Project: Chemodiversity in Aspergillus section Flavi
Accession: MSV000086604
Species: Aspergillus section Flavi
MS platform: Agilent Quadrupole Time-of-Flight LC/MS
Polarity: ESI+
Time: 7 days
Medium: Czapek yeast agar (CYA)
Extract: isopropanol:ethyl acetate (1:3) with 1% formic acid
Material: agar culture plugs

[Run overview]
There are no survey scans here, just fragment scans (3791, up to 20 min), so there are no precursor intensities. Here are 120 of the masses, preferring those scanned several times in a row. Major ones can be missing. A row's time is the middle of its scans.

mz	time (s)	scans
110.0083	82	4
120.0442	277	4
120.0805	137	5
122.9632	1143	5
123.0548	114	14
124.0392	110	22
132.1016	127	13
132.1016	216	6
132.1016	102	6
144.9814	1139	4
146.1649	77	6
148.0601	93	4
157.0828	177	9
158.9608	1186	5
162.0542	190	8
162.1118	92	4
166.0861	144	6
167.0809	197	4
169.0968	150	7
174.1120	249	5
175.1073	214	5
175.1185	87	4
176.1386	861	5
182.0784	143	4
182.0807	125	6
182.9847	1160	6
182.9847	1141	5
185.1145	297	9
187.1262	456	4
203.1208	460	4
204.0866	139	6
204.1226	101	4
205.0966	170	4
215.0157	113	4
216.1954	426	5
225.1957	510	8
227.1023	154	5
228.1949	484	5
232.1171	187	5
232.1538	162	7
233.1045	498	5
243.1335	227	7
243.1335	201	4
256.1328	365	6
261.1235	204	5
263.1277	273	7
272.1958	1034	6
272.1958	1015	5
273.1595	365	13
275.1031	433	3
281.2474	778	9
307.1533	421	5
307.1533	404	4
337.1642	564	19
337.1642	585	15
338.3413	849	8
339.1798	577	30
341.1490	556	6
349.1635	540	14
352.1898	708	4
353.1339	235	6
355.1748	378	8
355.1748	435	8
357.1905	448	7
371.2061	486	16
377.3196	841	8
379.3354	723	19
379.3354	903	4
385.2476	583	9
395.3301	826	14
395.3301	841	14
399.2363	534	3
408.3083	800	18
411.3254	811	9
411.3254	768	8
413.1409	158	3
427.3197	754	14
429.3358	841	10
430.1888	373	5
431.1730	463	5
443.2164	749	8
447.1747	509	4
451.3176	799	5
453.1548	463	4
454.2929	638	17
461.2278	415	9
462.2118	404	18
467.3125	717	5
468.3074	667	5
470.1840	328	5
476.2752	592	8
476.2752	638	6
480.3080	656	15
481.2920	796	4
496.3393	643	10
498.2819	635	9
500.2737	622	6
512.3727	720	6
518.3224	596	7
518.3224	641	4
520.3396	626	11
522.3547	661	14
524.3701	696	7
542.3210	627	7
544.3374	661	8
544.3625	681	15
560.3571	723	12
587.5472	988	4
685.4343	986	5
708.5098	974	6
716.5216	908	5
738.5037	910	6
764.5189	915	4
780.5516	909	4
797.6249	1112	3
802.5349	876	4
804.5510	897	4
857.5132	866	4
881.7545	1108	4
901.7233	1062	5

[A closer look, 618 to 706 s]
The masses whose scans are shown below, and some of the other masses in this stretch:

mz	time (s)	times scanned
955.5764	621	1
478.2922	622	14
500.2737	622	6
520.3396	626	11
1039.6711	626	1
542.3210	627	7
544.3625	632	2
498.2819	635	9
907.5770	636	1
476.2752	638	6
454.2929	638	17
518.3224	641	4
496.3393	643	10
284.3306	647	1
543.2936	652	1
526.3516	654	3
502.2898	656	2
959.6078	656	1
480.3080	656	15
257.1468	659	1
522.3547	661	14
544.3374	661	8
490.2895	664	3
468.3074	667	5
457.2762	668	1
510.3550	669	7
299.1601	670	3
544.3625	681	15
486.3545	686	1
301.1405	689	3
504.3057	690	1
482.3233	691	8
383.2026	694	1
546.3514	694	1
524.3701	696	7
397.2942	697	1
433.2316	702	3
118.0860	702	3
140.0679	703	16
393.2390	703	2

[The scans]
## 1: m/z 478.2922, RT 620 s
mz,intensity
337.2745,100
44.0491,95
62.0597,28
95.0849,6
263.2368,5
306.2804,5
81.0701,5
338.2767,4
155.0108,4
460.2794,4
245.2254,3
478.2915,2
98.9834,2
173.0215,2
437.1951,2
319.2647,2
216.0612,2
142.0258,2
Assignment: Lipid: LPE 18:2 (C23H44NO7P, [M+H]+).
Annotated peaks: 44.0491 C2H6N+ | 62.0597 C2H8NO+ | 81.0701 C6H9+ | 95.0849 C7H11+ | 263.2368 C18H31O+ | 478.2915 precursor

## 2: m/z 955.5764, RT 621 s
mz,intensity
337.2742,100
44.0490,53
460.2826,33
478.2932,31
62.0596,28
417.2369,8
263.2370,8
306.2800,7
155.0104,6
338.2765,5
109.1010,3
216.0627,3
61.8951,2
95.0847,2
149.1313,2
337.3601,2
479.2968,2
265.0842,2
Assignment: Comes out with scan 1, and together they fit one molecule, C23H44NO7P, as [M+H]+ there and [2M+H]+ here. So this ion is probably C46H89N2O14P2+.
Annotated peaks: 44.0490 C2H6N+ | 62.0596 C2H8NO+ | 155.0104 C3H8O5P+ | 263.2370 C18H31O+ | 337.2742 C21H37O3+ | 417.2369 C23H33N2O5+

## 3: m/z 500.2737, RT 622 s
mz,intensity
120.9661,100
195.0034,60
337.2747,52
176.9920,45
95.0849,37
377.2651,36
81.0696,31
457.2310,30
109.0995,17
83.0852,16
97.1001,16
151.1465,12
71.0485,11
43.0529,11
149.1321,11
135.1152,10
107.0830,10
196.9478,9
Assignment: Elutes with scan 1, and the two masses fit one molecule, C23H44NO7P, as [M+H]+ there and [M+Na]+ here. The ion is then C23H44NNaO7P+.

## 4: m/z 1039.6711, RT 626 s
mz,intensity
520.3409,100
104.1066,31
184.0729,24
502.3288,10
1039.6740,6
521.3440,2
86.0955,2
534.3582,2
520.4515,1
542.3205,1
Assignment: Best ion formula, uncertain: C52H101N2O14P2+. Much of the strong signal is not assigned to this ion.

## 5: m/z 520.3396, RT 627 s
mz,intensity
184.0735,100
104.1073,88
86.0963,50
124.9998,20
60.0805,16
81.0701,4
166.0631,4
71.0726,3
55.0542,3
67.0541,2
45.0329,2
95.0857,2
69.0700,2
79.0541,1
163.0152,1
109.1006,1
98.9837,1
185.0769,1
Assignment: Fragments are those of a lysophosphatidylcholine. Mass fits LPC 18:2, C26H50NO7P, as [M+H]+.
Annotated peaks: 60.0805 C3H10N+ | 81.0701 C6H9+ | 86.0963 C5H12N+ | 104.1073 C5H14NO+ | 124.9998 C2H6O4P+ | 184.0735 C5H15NO4P+

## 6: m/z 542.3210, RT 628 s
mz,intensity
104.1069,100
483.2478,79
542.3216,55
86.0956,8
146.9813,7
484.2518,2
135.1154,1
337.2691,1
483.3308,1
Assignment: Elutes with scan 5, and together they fit one molecule, C26H50NO7P, as [M+H]+ there and [M+Na]+ here. So this ion is probably C26H50NNaO7P+.
Annotated peaks: 86.0956 C5H12N+ | 104.1069 C5H14NO+ | 146.9813 C2H5NaO4P+ | 483.2478 C23H41NaO7P+ (C3H9N lost) | 542.3216 precursor

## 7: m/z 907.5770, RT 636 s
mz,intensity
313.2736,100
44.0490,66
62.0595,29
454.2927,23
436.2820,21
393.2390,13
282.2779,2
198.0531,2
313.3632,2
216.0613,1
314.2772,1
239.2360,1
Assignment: A weak lead: LPE 16:0, C21H44NO7P, [2M+H]+. This ion alone may not settle the call. (p = 0.54).
Annotated peaks: 44.0490 C2H6N+ | 62.0595 C2H8NO+ | 313.2736 C19H37O3+

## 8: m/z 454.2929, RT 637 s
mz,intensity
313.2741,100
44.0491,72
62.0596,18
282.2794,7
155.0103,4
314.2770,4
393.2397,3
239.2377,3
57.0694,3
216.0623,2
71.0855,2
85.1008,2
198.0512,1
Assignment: Appears at about the same time as scan 7, and together they fit one molecule, C21H44NO7P, as [2M+H]+ there and [M+H]+ here. Level 3: LPE 16:0 | C21H44NO7P | [M+H]+.
Annotated peaks: 44.0491 C2H6N+ | 62.0596 C2H8NO+ | 155.0103 C3H8O5P+ | 282.2794 C18H36NO+ | 313.2741 C19H37O3+

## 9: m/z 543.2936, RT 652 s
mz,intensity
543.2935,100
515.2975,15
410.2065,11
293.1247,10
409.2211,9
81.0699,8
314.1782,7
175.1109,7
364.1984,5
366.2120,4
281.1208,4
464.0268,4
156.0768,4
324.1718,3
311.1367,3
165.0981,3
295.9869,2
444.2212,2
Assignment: Neutral losses: CO to 515.2975. Fragments with one fitting formula: 81.0699 C6H9+. No formula scored well. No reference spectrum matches.

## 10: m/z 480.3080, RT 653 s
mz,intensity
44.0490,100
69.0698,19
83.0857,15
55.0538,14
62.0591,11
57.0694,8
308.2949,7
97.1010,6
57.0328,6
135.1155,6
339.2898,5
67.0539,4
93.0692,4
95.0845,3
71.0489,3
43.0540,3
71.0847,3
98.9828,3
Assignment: Ion formula C23H47NO7P+; adduct and structure open. (p = 1.00).
Annotated peaks: 44.0490 C2H6N+ | 55.0538 C4H7+ | 57.0328 C3H5O+ | 57.0694 C4H9+ | 62.0591 C2H8NO+ | 67.0539 C5H7+ | 69.0698 C5H9+ | 83.0857 C6H11+ | 97.1010 C7H13+ | 135.1155 C10H15+ | 308.2949 C20H38NO+ | 339.2898 C21H39O3+

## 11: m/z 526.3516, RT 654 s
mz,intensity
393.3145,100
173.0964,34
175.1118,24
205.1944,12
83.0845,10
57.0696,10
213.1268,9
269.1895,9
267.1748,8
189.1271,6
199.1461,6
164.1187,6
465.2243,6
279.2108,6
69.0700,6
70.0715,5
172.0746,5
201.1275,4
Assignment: Best ion formula, uncertain: C32H48NO5+. (p = 0.51).
Annotated peaks: 57.0696 C4H9+ | 69.0700 C5H9+ | 83.0845 C6H11+ | 172.0746 C11H10NO+ | 173.0964 C12H13O+ | 175.1118 C12H15O+ | 189.1271 C13H17O+ | 201.1275 C14H17O+ | 205.1944 C15H25+ | 213.1268 C15H17O+ | 269.1895 C19H25O+ | 279.2108 C21H27+ | 393.3145 C28H41O+

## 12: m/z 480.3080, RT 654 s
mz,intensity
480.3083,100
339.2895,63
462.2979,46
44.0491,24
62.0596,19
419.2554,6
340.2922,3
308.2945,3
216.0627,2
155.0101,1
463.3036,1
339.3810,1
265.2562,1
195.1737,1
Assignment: Lipid: LPE 18:1 (C23H46NO7P, [M+H]+).
Annotated peaks: 44.0491 C2H6N+ | 62.0596 C2H8NO+ | 308.2945 C20H38NO+ | 339.2895 C21H39O3+ | 419.2554 C21H40O6P+ (C2H7NO lost) | 462.2979 C23H45NO6P+ (H2O lost) | 480.3083 precursor

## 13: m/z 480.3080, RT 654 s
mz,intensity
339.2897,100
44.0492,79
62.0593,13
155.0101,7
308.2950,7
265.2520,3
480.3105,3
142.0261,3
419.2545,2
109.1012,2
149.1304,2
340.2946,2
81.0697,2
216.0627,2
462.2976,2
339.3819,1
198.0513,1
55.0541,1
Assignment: Fragments are those of a lysophosphatidylethanolamine. Mass fits LPE 18:1, C23H46NO7P, as [M+H]+.
Annotated peaks: 44.0492 C2H6N+ | 62.0593 C2H8NO+ | 155.0101 C3H8O5P+ | 308.2950 C20H38NO+ | 339.2897 C21H39O3+ | 480.3105 precursor

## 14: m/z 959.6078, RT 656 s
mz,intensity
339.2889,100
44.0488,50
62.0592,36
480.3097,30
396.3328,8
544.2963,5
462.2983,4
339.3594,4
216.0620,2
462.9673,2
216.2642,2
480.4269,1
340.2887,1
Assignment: Appears at about the same time as scan 12, and together they fit one molecule, C23H46NO7P, as [M+H]+ there and [2M+H]+ here. A weak lead: LPE 18:1, C23H46NO7P, [2M+H]+. This ion alone may not settle the call. (p = 0.68).
Annotated peaks: 44.0488 C2H6N+ | 62.0592 C2H8NO+ | 339.2889 C21H39O3+ | 480.3097 C30H42NO4+

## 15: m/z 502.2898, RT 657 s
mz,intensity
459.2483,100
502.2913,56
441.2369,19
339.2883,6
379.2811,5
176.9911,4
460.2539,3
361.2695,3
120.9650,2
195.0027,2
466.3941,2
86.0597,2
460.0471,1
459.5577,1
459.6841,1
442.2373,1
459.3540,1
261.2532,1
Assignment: Elutes with scan 12, and together they fit one molecule, C23H46NO7P, as [M+H]+ there and [M+Na]+ here. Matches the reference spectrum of LPE 18:1: C23H46NO7P, ion [M+Na]+. The chain is known only by its carbons and double bonds.
Annotated peaks: 176.9911 C3H7NaO5P+ | 195.0027 C3H9NaO6P+ | 339.2883 C21H39O3+ | 361.2695 C21H38NaO3+ | 379.2811 C21H40NaO4+ | 441.2369 C21H39NaO6P+ (C2H7NO lost) | 459.2483 C21H41NaO7P+ (C2H5N lost) | 502.2913 precursor

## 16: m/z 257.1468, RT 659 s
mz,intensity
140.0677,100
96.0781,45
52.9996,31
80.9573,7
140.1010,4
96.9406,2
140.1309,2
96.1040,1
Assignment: Ion formula C10H22N2NaO4+; adduct and structure open. (p = 0.98). Likely class: Organic carbonic acids and derivatives.
Annotated peaks: 52.9996 CH2NaO+ | 96.0781 C4H11NNa+ | 140.0677 C5H11NNaO2+

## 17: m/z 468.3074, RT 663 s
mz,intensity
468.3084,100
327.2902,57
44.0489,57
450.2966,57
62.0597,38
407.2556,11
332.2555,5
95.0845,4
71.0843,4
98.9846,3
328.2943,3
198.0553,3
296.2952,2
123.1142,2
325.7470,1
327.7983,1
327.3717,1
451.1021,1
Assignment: Fragments are those of a lysophosphatidylethanolamine. Mass fits LPE 17:0, C22H46NO7P, as [M+H]+. Branching and the place of the chain on the backbone are not determined.
Annotated peaks: 44.0489 C2H6N+ | 62.0597 C2H8NO+ | 95.0845 C7H11+ | 98.9846 H4O4P+ | 296.2952 C19H38NO+ | 407.2556 C20H40O6P+ (C2H7NO lost) | 450.2966 C22H45NO6P+ (H2O lost) | 468.3084 precursor

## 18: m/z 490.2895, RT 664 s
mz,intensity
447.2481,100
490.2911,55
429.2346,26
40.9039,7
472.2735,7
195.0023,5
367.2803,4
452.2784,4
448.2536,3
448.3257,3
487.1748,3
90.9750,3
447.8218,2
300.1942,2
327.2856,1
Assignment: Elutes with scan 17, and the two masses fit one molecule, C22H46NO7P, as [M+H]+ there and [M+Na]+ here. A weak lead: LPE 17:0, C22H46NO7P, [M+Na]+. (p = 0.92).
Annotated peaks: 195.0023 C3H9NaO6P+ | 367.2803 C20H40NaO4+ | 447.2481 C20H41NaO7P+ (C2H5N lost) | 490.2911 precursor

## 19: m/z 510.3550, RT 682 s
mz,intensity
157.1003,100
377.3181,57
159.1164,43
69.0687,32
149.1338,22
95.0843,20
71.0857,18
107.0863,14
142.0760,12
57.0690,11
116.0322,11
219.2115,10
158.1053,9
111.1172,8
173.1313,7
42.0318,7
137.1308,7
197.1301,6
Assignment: Best ion formula, uncertain: C25H53NO7P+. (p = 0.53).
Annotated peaks: 57.0690 C4H9+ | 69.0687 C5H9+ | 71.0857 C5H11+ | 95.0843 C7H11+ | 111.1172 C8H15+ | 157.1003 C12H13+ | 159.1164 C12H15+ | 173.1313 C13H17+ | 197.1301 C8H22O3P+ | 377.3181 C21H46O3P+

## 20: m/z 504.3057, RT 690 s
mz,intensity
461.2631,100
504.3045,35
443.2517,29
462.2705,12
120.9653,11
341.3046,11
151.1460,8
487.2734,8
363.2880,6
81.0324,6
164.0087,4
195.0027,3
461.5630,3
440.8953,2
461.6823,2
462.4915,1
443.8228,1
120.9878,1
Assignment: Tentative: LPE 18:0 (C23H48NO7P, [M+Na]+). Branching and the place of the chain on the backbone are not determined.
Annotated peaks: 164.0087 C2H8NNaO4P+ | 195.0027 C3H9NaO6P+ | 341.3046 C21H41O3+ | 443.2517 C21H41NaO6P+ (C2H7NO lost) | 461.2631 C21H43NaO7P+ (C2H5N lost) | 504.3045 precursor

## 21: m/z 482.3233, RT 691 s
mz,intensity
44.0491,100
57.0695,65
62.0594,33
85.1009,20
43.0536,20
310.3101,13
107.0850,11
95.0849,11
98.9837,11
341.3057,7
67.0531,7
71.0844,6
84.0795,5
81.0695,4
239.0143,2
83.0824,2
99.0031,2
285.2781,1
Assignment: Comes out with scan 20, and together they fit one molecule, C23H48NO7P, as [M+Na]+ there and [M+H]+ here. Probably LPE 18:0, C23H48NO7P, as [M+H]+. (p = 0.73).
Annotated peaks: 43.0536 C3H7+ | 44.0491 C2H6N+ | 57.0695 C4H9+ | 62.0594 C2H8NO+ | 67.0531 C5H7+ | 71.0844 C5H11+ | 85.1009 C6H13+ | 95.0849 C7H11+ | 98.9837 H4O4P+ | 107.0850 C8H11+ | 310.3101 C20H40NO+

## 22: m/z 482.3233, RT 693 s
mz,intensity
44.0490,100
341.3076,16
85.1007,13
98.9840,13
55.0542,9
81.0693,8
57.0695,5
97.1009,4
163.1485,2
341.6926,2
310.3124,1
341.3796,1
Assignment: Comes out with scan 20, and together they fit one molecule, C23H48NO7P, as [M+Na]+ there and [M+H]+ here. Probably LPE 18:0, C23H48NO7P, as [M+H]+. (p = 0.71).
Annotated peaks: 44.0490 C2H6N+ | 55.0542 C4H7+ | 57.0695 C4H9+ | 81.0693 C6H9+ | 85.1007 C6H13+ | 98.9840 H4O4P+

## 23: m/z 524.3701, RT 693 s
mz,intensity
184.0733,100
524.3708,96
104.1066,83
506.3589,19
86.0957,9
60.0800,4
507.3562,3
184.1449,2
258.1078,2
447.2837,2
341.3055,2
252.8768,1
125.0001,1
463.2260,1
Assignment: LPC 18:0, C26H54NO7P, [M+H]+; lysophosphatidylcholine by its class-specific fragments. The spectrum gives chain length, not branching or attachment site.
Annotated peaks: 86.0957 C5H12N+ | 104.1066 C5H14NO+ | 184.0733 C5H15NO4P+ | 506.3589 C26H53NO6P+ (H2O lost) | 524.3708 precursor

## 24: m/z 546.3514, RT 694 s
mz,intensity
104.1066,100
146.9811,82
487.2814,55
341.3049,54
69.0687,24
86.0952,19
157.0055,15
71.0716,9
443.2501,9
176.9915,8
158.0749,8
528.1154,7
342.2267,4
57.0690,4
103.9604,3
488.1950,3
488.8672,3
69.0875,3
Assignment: Appears at about the same time as scan 23, and the two masses fit one molecule, C26H54NO7P, as [M+H]+ there and [M+Na]+ here. That would make the ion C26H54NNaO7P+.
Annotated peaks: 69.0687 C5H9+ | 86.0952 C5H12N+ | 104.1066 C5H14NO+ | 146.9811 C2H5NaO4P+ | 176.9915 C3H7NaO5P+ | 341.3049 C21H41O3+

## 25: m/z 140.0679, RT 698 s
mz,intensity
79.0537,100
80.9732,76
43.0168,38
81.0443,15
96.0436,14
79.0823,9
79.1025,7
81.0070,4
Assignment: Ion formula C5H11NNaO2+; adduct and structure open. A better scan would help confirm this. Much of the strong signal is not assigned to this ion.

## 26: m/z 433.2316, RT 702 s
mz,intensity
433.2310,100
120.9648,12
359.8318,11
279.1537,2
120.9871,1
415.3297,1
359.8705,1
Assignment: Ion formula C19H39NaO7P+; adduct and structure open. A better scan would help confirm this.

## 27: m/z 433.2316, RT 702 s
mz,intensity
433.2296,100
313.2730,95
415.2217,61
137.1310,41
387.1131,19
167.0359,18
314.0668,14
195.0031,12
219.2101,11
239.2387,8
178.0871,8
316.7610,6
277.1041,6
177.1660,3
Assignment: Ion formula C19H39NaO7P+; adduct and structure open.

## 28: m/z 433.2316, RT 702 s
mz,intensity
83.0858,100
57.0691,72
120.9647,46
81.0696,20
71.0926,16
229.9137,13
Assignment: [M+Na]+ of LPA 16:0, C19H39O7P. A better scan would help confirm this. (p = 0.93).
Annotated peaks: 57.0691 C4H9+ | 81.0696 C6H9+ | 83.0858 C6H11+

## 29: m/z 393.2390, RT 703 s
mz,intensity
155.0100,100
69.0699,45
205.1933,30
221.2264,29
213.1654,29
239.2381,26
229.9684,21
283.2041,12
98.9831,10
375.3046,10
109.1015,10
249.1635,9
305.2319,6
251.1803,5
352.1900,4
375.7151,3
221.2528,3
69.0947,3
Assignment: Fragments with one fitting formula: 109.1015 C8H13+, 69.0699 C5H9+. No formula scored well. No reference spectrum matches.

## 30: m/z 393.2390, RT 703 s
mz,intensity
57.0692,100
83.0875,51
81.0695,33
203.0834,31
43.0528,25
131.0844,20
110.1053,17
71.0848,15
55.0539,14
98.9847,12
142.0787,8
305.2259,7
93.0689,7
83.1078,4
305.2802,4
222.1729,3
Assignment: Best ion formula, uncertain: C19H38O6P+. (p = 0.57).
Annotated peaks: 55.0539 C4H7+ | 57.0692 C4H9+ | 71.0848 C5H11+ | 81.0695 C6H9+ | 93.0689 C7H9+ | 98.9847 H4O4P+ | 131.0844 C10H11+ | 203.0834 C9H16O3P+

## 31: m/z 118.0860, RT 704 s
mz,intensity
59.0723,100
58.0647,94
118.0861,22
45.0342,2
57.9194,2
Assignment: Ion formula C5H12NO2+; adduct and structure open. (p = 1.00). Likely class: Carboxylic acids and derivatives.
Annotated peaks: 58.0647 C3H8N+ (C2H4O2 lost) | 118.0861 precursor

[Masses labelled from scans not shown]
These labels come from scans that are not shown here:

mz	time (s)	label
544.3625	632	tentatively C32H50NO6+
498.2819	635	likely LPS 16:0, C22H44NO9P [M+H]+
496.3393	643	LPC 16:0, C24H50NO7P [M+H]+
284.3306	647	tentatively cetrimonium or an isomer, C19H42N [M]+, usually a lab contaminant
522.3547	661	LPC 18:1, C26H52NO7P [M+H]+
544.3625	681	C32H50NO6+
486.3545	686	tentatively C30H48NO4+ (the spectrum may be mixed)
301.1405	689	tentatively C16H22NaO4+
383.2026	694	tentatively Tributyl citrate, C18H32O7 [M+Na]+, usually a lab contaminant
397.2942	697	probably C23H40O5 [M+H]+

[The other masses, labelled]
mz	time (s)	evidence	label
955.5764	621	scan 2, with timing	probably [2M+H]+ of the molecule that gives 478.2922 (LPE 18:2)
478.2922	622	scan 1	LPE 18:2, C23H44NO7P [M+H]+
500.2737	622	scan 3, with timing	probably [M+Na]+ of the molecule that gives 478.2922 (LPE 18:2)
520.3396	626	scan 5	LPC 18:2, C26H50NO7P [M+H]+
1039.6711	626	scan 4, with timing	probably [2M+H]+ of the molecule that gives 520.3396 (LPC 18:2)
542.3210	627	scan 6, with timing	probably [M+Na]+ of the molecule that gives 520.3396 (LPC 18:2)
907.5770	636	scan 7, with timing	probably [2M+H]+ of the molecule that gives 454.2929 (LPE 16:0)
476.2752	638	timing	probably [M+Na]+ of the molecule that gives 454.2929 (LPE 16:0)
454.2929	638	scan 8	LPE 16:0, C21H44NO7P [M+H]+
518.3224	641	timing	probably [M+Na]+ of the molecule that gives 496.3393 (LPC 16:0)
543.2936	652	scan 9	not assigned
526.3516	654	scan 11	tentatively C32H48NO5+
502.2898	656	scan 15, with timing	probably [M+Na]+ of the molecule that gives 480.3080 (LPE 18:1)
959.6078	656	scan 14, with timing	probably [2M+H]+ of the molecule that gives 480.3080 (LPE 18:1)
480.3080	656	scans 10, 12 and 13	LPE 18:1, C23H46NO7P [M+H]+
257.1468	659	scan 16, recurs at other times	C10H22N2NaO4+ (perhaps background, or a peak's tail)
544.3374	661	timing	probably [M+Na]+ of the molecule that gives 522.3547 (LPC 18:1)
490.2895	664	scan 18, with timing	probably [M+Na]+ of the molecule that gives 468.3074 (LPE 17:0)
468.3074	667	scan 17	LPE 17:0, C22H46NO7P [M+H]+
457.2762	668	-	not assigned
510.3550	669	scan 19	tentatively C25H53NO7P+
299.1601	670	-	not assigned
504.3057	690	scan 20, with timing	probably [M+Na]+ of the molecule that gives 482.3233 (likely LPE 18:0)
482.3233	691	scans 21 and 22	likely LPE 18:0, C23H48NO7P [M+H]+
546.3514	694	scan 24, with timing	probably [M+Na]+ of the molecule that gives 524.3701 (LPC 18:0)
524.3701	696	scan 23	LPC 18:0, C26H54NO7P [M+H]+
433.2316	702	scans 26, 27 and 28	likely LPA 16:0, C19H39O7P [M+Na]+
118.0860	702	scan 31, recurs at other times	C5H12NO2+ (perhaps background, or a peak's tail)
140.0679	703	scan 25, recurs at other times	probably C5H11NNaO2+ (the spectrum may be mixed) (perhaps background, or a peak's tail)
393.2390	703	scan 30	tentatively C19H38O6P+

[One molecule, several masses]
- At 622 s, 3 masses probably come from one molecule, LPE 18:2 (C23H44NO7P): 478.2922 [M+H]+, 500.2737 [M+Na]+ and 955.5764 [2M+H]+.
- At 626 s, 3 masses probably come from one molecule, LPC 18:2 (C26H50NO7P): 520.3396 [M+H]+, 542.3210 [M+Na]+ and 1039.6711 [2M+H]+.
- At 638 s, 3 masses probably come from one molecule, LPE 16:0 (C21H44NO7P): 454.2929 [M+H]+, 476.2752 [M+Na]+ and 907.5770 [2M+H]+.
- At 643 s, 2 masses probably come from one molecule, LPC 16:0 (C24H50NO7P): 496.3393 [M+H]+ and 518.3224 [M+Na]+.
- At 656 s, 3 masses probably come from one molecule, LPE 18:1 (C23H46NO7P): 480.3080 [M+H]+, 502.2898 [M+Na]+ and 959.6078 [2M+H]+.
- At 661 s, 2 masses probably come from one molecule, LPC 18:1 (C26H52NO7P): 522.3547 [M+H]+ and 544.3374 [M+Na]+.
- At 667 s, 2 masses probably come from one molecule, LPE 17:0 (C22H46NO7P): 468.3074 [M+H]+ and 490.2895 [M+Na]+.
- At 691 s, 2 masses probably come from one molecule, likely LPE 18:0 (C23H48NO7P): 482.3233 [M+H]+ and 504.3057 [M+Na]+.
- At 696 s, 2 masses probably come from one molecule, LPC 18:0 (C26H54NO7P): 524.3701 [M+H]+ and 546.3514 [M+Na]+.